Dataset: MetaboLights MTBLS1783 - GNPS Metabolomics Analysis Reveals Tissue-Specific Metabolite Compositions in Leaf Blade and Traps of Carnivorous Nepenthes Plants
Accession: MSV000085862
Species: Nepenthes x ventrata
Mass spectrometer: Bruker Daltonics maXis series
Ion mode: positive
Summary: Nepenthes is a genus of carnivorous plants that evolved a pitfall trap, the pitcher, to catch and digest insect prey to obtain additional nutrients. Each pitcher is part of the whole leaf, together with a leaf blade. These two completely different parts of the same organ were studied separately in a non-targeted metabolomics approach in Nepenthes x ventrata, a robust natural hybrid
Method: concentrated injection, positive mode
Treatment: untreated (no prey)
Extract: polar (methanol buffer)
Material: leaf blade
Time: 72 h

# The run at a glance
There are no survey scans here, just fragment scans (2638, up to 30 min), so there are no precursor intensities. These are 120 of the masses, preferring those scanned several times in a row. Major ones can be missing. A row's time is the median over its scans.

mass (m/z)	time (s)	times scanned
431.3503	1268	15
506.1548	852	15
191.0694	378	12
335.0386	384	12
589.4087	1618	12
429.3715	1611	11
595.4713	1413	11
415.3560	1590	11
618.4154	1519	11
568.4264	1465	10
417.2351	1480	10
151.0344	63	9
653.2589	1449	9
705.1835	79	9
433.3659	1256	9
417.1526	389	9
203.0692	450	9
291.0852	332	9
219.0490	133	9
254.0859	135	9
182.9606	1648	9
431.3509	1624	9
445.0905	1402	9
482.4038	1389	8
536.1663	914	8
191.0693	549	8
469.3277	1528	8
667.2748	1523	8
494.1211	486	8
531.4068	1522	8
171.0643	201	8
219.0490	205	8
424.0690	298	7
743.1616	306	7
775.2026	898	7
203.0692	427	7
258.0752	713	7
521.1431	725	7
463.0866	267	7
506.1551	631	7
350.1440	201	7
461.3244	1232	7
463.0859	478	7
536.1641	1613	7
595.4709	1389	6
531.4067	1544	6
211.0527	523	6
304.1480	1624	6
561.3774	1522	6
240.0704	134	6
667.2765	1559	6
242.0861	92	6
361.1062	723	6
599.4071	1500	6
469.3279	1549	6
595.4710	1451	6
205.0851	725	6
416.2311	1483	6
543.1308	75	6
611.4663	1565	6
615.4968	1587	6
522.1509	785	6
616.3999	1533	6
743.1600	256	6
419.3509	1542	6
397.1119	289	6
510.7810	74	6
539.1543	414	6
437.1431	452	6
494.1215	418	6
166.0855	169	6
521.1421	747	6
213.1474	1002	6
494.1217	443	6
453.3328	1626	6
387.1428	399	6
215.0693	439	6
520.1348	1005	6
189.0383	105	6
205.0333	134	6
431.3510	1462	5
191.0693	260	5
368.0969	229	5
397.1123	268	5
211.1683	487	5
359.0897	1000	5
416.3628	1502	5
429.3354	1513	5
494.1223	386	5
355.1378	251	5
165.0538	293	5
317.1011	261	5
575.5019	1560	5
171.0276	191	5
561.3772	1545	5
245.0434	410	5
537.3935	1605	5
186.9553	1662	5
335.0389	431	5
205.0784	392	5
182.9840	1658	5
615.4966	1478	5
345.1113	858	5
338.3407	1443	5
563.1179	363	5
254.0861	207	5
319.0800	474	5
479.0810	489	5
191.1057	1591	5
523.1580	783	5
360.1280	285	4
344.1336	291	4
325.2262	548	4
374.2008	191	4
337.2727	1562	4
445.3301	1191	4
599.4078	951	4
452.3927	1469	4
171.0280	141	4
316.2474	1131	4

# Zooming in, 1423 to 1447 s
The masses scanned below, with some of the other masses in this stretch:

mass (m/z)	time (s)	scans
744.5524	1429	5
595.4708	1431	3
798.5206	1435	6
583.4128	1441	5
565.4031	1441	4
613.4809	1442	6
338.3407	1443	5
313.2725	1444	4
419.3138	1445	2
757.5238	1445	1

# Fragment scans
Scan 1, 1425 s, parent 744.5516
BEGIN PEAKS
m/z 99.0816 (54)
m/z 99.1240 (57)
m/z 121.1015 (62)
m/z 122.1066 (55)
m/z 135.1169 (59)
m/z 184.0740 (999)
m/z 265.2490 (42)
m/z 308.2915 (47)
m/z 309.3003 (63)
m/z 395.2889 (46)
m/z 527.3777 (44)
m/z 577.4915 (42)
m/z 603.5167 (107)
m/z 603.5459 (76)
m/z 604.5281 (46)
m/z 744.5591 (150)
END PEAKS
Composition C41H79NO8P+; not identified further.

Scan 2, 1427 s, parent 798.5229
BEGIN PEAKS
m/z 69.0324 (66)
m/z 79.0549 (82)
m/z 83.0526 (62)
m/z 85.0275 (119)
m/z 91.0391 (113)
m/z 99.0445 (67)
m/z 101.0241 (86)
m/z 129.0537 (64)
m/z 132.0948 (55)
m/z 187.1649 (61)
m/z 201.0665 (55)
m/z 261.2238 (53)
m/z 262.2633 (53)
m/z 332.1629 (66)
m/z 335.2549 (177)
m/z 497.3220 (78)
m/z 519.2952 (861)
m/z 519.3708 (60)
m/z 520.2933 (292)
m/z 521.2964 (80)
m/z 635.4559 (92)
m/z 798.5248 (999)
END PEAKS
Fragments with one fitting formula: 129.0537 C6H9O3+, 91.0391 C3H7O3+.

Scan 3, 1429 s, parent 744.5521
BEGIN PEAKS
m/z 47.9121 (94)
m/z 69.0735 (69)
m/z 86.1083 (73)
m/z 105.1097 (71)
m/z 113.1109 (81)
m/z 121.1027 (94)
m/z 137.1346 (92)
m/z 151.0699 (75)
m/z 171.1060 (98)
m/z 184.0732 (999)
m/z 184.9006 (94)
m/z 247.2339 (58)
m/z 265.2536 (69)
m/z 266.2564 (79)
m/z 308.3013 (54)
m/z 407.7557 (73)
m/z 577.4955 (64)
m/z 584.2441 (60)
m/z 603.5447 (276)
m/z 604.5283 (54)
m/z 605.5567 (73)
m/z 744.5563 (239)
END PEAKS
Tentative composition C41H79NO8P+. Class: Glycerophospholipids.
Peak assignments: 184.0732 C5H15NO4P+; 603.5447 C36H76O4P+; 604.5283 C38H70NO4+; 744.5563 C41H79NO8P+ precursor

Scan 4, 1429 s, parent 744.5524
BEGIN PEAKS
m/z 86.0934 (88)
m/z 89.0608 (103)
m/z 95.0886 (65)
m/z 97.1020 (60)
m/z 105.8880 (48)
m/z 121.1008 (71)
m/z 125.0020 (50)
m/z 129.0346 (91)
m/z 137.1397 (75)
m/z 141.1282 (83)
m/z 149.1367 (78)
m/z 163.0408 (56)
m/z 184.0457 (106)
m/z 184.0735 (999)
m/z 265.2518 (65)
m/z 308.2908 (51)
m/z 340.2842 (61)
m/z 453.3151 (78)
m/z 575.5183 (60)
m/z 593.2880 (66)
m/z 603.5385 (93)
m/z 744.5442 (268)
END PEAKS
Composition C41H79NO8P+; not identified further. Class: Glycerophospholipids.
Peak assignments: 121.1008 C9H13+; 184.0735 C5H15NO4P+; 265.2518 C18H33O+; 340.2842 C20H38NO3+; 744.5442 C41H79NO8P+ precursor

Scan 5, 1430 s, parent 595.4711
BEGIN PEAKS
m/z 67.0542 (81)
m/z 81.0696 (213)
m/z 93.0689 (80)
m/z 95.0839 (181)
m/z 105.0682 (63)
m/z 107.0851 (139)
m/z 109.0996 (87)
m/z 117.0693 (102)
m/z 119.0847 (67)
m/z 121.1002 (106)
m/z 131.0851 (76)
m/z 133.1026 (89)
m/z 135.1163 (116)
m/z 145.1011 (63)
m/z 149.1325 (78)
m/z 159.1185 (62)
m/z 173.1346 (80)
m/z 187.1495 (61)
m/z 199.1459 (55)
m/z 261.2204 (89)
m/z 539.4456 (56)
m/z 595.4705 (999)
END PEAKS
Tentative composition C39H63O4+.

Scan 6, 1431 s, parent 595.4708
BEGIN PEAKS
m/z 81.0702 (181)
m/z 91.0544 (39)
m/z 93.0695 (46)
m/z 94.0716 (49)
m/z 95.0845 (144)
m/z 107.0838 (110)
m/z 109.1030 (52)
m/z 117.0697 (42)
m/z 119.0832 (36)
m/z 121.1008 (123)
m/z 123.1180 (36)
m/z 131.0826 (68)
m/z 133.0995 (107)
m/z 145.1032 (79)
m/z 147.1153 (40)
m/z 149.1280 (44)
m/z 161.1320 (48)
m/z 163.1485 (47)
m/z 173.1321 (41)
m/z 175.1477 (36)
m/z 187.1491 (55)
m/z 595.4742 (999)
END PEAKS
Fragments with one fitting formula: 173.1321 C13H17+, 161.1320 C12H17+, 149.1280 C6H17N2O2+, 121.1008 C9H13+, 117.0697 C9H9+, 93.0695 C7H9+, 91.0544 C7H7+, 81.0702 C6H9+.

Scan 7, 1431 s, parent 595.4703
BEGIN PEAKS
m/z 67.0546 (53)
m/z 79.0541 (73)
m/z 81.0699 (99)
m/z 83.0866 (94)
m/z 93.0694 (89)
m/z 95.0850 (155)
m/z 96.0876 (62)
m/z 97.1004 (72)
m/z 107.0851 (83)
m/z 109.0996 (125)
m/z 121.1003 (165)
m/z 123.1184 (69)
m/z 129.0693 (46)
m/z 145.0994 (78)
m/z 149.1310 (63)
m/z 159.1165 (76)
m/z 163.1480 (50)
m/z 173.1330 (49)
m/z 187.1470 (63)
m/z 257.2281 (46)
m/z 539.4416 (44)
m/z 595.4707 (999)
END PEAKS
Likely formula C39H64O5 ([M+H-H2O]+, ion C39H63O4+).
Peak assignments: 67.0546 C5H7+; 79.0541 C6H7+; 81.0699 C6H9+; 93.0694 C7H9+; 95.0850 C7H11+; 97.1004 C7H13+; 107.0851 C8H11+; 121.1003 C9H13+; 129.0693 C10H9+; 149.1310 C11H17+; 159.1165 C12H15+; 163.1480 C12H19+; 187.1470 C14H19+; 595.4707 C39H63O4+ precursor

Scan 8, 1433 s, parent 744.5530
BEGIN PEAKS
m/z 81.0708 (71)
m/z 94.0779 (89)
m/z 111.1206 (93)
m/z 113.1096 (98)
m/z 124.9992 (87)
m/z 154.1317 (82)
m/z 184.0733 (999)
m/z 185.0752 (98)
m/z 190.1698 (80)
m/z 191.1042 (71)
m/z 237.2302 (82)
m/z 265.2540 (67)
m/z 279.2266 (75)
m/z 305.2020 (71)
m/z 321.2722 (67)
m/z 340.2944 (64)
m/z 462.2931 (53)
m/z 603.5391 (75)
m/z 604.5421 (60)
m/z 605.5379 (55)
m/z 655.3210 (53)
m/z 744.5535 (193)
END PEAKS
Tentative composition C41H79NO8P+. Class: Glycerophospholipids.
Peak assignments: 124.9992 C2H6O4P+; 184.0733 C5H15NO4P+; 604.5421 C35H75NO4P+; 744.5535 C41H79NO8P+ precursor

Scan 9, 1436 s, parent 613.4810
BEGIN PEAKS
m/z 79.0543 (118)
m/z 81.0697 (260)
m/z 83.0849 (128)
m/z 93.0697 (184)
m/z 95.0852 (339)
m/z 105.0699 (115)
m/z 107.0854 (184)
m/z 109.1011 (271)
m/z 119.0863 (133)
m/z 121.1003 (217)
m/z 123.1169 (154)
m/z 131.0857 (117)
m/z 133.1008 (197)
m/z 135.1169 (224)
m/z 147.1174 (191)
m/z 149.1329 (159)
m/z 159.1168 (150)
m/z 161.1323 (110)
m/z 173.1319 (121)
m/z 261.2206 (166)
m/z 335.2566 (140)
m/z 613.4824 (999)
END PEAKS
Likely formula C39H64O5 ([M+H]+, ion C39H65O5+). Class: Glycerolipids.
Peak assignments: 79.0543 C6H7+; 81.0697 C6H9+; 83.0849 C6H11+; 93.0697 C7H9+; 95.0852 C7H11+; 105.0699 C8H9+; 107.0854 C8H11+; 109.1011 C8H13+; 121.1003 C9H13+; 123.1169 C9H15+; 131.0857 C10H11+; 133.1008 C10H13+; 135.1169 C10H15+; 149.1329 C11H17+; 159.1168 C12H15+; 161.1323 C12H17+; 173.1319 C13H17+; 261.2206 C18H29O+; 335.2566 C21H35O3+; 613.4824 C39H65O5+ precursor

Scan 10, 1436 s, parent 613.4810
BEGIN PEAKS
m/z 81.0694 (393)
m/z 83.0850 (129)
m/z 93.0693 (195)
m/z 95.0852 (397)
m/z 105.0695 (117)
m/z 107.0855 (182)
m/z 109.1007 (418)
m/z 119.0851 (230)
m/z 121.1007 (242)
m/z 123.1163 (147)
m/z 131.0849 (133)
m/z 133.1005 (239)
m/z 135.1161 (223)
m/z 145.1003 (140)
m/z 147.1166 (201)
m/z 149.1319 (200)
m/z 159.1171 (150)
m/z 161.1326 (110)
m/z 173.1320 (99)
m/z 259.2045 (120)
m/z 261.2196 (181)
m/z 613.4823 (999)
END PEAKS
Likely formula C39H64O5 ([M+H]+, ion C39H65O5+). Class: Glycerolipids.
Peak assignments: 81.0694 C6H9+; 83.0850 C6H11+; 93.0693 C7H9+; 95.0852 C7H11+; 105.0695 C8H9+; 107.0855 C8H11+; 109.1007 C8H13+; 119.0851 C9H11+; 121.1007 C9H13+; 123.1163 C9H15+; 131.0849 C10H11+; 133.1005 C10H13+; 135.1161 C10H15+; 145.1003 C11H13+; 147.1166 C11H15+; 149.1319 C11H17+; 159.1171 C12H15+; 161.1326 C12H17+; 173.1320 C13H17+; 259.2045 C18H27O+; 261.2196 C18H29O+; 613.4823 C39H65O5+ precursor

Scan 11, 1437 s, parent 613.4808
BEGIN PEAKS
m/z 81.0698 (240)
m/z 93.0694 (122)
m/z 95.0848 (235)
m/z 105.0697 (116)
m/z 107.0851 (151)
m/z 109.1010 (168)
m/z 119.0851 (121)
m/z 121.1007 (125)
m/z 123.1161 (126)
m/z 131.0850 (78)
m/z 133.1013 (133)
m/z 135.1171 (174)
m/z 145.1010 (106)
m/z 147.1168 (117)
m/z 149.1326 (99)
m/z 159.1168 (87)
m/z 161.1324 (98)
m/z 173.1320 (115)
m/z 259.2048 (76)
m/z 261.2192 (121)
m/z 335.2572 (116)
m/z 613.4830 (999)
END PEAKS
Likely formula C39H64O5 ([M+H]+, ion C39H65O5+). Class: Glycerolipids.
Peak assignments: 81.0698 C6H9+; 93.0694 C7H9+; 95.0848 C7H11+; 105.0697 C8H9+; 107.0851 C8H11+; 109.1010 C8H13+; 119.0851 C9H11+; 121.1007 C9H13+; 123.1161 C9H15+; 131.0850 C10H11+; 133.1013 C10H13+; 135.1171 C10H15+; 145.1010 C11H13+; 147.1168 C11H15+; 149.1326 C11H17+; 159.1168 C12H15+; 161.1324 C12H17+; 173.1320 C13H17+; 259.2048 C18H27O+; 335.2572 C21H35O3+; 613.4830 C39H65O5+ precursor

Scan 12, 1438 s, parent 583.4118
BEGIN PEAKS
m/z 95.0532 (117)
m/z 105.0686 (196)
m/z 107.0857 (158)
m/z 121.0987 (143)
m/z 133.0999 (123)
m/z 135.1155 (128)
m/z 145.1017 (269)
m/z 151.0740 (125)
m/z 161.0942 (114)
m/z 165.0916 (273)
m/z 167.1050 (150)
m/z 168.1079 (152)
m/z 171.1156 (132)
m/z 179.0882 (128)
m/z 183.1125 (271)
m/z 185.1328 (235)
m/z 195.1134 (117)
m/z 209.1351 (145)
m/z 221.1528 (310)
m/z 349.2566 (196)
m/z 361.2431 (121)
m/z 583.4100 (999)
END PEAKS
Tentative composition C40H55O3+. A better scan would help confirm this.

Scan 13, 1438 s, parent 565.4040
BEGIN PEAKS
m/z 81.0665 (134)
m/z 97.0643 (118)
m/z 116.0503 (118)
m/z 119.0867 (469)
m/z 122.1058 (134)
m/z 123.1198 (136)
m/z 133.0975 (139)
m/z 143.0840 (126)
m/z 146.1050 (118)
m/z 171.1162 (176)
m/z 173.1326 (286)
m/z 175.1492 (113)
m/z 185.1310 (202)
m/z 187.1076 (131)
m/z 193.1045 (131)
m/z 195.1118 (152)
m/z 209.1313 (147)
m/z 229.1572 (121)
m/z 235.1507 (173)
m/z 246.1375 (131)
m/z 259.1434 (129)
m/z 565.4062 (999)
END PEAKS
Fragments with one fitting formula: 171.1162 C13H15+, 97.0643 C6H9O+.

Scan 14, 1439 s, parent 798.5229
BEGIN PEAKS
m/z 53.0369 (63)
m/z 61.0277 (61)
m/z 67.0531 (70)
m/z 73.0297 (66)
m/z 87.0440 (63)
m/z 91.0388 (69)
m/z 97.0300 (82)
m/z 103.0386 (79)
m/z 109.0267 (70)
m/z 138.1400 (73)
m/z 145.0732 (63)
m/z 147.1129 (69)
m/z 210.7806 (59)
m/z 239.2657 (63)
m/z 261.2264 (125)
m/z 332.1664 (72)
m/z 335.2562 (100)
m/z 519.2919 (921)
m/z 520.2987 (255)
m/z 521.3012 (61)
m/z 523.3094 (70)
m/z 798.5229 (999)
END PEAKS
Tentative composition C43H77NO10P+. A better scan would help confirm this.

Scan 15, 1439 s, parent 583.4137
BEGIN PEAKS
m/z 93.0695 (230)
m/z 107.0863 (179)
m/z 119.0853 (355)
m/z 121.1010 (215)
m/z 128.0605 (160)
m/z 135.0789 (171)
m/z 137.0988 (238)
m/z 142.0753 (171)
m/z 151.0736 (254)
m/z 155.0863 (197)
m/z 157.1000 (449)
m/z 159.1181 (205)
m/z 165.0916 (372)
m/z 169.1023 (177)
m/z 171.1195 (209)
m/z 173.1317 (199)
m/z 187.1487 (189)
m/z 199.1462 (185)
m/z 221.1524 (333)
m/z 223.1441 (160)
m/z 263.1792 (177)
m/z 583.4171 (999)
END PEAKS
Fragments with one fitting formula: 173.1317 C13H17+, 121.1010 C9H13+, 119.0853 C9H11+, 93.0695 C7H9+.

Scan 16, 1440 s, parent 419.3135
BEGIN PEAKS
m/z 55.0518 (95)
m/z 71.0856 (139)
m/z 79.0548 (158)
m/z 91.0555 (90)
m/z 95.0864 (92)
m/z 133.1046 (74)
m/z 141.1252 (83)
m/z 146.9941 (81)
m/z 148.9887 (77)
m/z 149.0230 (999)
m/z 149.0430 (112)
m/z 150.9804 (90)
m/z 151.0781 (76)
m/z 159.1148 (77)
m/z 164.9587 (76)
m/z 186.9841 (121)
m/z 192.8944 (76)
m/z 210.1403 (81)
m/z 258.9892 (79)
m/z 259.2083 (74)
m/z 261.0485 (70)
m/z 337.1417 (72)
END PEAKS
Likely formula C26H42O4 ([M+H]+, ion C26H43O4+). Class: Benzene and substituted derivatives.
Peak assignments: 71.0856 C5H11+; 79.0548 C6H7+; 149.0230 C8H5O3+

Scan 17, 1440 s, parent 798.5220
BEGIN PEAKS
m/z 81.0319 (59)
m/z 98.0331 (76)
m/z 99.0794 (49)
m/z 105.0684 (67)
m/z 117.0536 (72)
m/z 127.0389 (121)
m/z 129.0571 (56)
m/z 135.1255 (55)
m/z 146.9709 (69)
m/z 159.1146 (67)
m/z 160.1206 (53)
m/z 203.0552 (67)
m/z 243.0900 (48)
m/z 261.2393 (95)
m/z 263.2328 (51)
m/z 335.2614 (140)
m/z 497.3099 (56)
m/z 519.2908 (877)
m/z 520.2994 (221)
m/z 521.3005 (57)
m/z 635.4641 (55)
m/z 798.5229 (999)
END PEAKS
Tentative composition C43H77NO10P+. A better scan would help confirm this.

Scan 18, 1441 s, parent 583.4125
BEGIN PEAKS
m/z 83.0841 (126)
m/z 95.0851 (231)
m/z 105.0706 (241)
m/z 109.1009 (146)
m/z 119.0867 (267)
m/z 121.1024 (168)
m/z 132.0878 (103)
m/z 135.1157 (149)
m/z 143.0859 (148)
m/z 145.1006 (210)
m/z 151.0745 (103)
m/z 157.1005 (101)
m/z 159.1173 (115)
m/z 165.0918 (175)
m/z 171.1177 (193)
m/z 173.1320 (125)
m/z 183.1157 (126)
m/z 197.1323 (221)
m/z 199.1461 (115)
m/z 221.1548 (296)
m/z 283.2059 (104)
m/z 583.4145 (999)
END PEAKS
Tentative composition C40H55O3+.

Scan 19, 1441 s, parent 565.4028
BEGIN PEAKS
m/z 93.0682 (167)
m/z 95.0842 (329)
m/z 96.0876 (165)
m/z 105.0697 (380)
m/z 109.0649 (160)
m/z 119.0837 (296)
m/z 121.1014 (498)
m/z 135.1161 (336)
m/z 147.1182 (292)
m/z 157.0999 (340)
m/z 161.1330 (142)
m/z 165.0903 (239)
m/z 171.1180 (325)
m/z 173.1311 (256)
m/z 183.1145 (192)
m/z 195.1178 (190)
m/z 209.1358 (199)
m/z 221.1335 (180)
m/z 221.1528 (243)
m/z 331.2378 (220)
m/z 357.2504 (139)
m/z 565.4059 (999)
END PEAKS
Fragments with one fitting formula: 135.1161 C10H15+, 109.0649 C7H9O+, 105.0697 C8H9+.

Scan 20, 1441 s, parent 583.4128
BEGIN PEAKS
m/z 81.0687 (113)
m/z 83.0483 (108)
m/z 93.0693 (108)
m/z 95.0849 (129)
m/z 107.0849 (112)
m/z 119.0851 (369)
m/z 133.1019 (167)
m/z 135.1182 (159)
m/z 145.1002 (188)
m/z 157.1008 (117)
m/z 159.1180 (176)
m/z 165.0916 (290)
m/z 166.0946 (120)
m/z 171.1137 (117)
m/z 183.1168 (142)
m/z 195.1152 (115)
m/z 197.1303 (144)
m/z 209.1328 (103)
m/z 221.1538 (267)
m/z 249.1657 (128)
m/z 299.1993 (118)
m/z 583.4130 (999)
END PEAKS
Composition C40H55O3+; not identified further. Class: Prenol lipids.
Peak assignments: 81.0687 C6H9+; 83.0483 C5H7O+; 93.0693 C7H9+; 95.0849 C7H11+; 107.0849 C8H11+; 119.0851 C9H11+; 145.1002 C11H13+; 157.1008 C12H13+; 183.1168 C14H15+; 195.1152 C15H15+; 221.1538 C14H21O2+; 299.1993 C20H27O2+; 583.4130 C40H55O3+ precursor

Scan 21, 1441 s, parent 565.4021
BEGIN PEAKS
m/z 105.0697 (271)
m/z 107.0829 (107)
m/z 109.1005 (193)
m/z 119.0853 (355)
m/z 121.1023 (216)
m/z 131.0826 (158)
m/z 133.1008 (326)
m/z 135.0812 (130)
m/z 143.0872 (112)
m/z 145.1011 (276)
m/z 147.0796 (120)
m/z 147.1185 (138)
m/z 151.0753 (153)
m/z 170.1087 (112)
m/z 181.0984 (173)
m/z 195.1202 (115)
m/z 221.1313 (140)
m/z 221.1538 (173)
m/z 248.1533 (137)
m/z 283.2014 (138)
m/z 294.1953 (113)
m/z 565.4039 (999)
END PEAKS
Composition C40H53O2+; not identified further.

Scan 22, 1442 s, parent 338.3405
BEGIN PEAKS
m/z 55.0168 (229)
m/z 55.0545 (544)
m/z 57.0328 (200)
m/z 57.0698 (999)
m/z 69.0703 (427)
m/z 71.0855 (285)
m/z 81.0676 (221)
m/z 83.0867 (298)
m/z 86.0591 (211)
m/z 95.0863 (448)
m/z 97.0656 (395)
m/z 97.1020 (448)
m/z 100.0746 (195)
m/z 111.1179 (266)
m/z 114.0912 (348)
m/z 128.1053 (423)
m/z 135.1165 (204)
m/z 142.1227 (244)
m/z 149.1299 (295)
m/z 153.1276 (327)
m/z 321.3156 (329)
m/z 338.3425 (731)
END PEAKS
Composition C22H44NO+; not identified further.
Peak assignments: 55.0168 C3H3O+; 55.0545 C4H7+; 57.0328 C3H5O+; 57.0698 C4H9+; 69.0703 C5H9+; 71.0855 C5H11+; 86.0591 C4H8NO+; 100.0746 C5H10NO+; 114.0912 C6H12NO+; 135.1165 C10H15+; 142.1227 C8H16NO+; 153.1276 C10H17O+; 338.3425 C22H44NO+ precursor

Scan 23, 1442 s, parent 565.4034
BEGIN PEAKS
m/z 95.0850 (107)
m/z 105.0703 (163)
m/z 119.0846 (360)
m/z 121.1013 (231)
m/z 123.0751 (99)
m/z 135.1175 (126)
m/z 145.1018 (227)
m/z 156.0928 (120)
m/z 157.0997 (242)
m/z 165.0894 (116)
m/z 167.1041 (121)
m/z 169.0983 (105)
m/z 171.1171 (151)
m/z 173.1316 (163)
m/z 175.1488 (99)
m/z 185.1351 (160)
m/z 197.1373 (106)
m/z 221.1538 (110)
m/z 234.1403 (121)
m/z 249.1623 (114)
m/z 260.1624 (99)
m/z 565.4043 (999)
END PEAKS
Tentative composition C40H53O2+. This ion alone may not settle the call.

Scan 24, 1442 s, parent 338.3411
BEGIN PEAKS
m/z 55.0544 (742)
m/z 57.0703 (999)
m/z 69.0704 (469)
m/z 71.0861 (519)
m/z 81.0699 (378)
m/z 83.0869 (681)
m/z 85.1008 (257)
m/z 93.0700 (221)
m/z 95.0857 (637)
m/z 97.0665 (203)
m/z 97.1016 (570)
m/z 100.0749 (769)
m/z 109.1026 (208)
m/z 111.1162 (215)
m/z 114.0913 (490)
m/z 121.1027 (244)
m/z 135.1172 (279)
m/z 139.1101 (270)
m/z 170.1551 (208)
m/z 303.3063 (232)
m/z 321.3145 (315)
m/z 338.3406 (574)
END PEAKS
A weak lead: FA 22:1 amide, C22H43NO, [M+H]+.
Peak assignments: 55.0544 C4H7+; 57.0703 C4H9+; 69.0704 C5H9+; 71.0861 C5H11+; 81.0699 C6H9+; 85.1008 C6H13+; 93.0700 C7H9+; 95.0857 C7H11+; 97.1016 C7H13+; 100.0749 C5H10NO+; 111.1162 C8H15+; 114.0913 C6H12NO+; 135.1172 C10H15+; 321.3145 C22H41O+ (loss of NH3); 338.3406 C22H44NO+ precursor

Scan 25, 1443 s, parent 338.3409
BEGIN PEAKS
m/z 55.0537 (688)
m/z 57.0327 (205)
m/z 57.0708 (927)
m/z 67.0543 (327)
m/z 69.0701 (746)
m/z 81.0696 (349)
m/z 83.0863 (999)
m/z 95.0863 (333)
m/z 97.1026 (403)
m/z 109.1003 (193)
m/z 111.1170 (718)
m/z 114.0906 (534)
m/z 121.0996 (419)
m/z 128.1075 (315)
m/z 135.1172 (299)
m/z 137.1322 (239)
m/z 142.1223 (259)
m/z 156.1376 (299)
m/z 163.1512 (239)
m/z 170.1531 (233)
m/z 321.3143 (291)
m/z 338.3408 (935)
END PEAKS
Composition C22H44NO+; not identified further.
Peak assignments: 55.0537 C4H7+; 57.0327 C3H5O+; 67.0543 C5H7+; 69.0701 C5H9+; 81.0696 C6H9+; 109.1003 C8H13+; 111.1170 C8H15+; 114.0906 C6H12NO+; 128.1075 C7H14NO+; 135.1172 C10H15+; 137.1322 C10H17+; 142.1223 C8H16NO+; 156.1376 C9H18NO+; 170.1531 C10H20NO+; 321.3143 C22H41O+ (loss of NH3); 338.3408 C22H44NO+ precursor

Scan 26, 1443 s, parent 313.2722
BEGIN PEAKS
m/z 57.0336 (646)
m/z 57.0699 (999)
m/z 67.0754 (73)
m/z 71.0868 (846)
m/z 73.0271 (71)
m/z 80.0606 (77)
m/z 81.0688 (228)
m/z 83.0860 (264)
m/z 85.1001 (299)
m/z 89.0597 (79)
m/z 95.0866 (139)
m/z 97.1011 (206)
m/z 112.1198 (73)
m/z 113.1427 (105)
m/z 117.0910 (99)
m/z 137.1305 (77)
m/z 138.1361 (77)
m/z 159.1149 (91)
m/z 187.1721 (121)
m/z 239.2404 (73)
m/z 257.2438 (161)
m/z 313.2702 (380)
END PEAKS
Composition C19H37O3+; not identified further. A better scan would help confirm this.
Peak assignments: 57.0336 C3H5O+; 57.0699 C4H9+; 81.0688 C6H9+; 83.0860 C6H11+; 85.1001 C6H13+; 97.1011 C7H13+; 117.0910 C6H13O2+; 313.2702 C19H37O3+ precursor

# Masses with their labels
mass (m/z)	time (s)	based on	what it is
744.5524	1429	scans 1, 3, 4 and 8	probably C41H79NO8P+
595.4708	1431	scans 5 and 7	probably C39H64O5 [M+H-H2O]+
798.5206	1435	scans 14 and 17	tentatively C43H77NO10P+
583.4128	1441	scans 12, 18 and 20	tentatively C40H55O3+
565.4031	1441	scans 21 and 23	probably C40H53O2+
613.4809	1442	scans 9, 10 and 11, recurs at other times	probably C39H64O5 [M+H]+ (perhaps background, or a peak's tail)
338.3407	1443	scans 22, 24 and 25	tentatively FA 22:1 amide, C22H43NO [M+H]+, usually a lab contaminant
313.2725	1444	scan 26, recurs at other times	probably C19H37O3+ (perhaps background, or a peak's tail)
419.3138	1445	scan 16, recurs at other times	probably C26H42O4 [M+H]+ (perhaps background, or a peak's tail)
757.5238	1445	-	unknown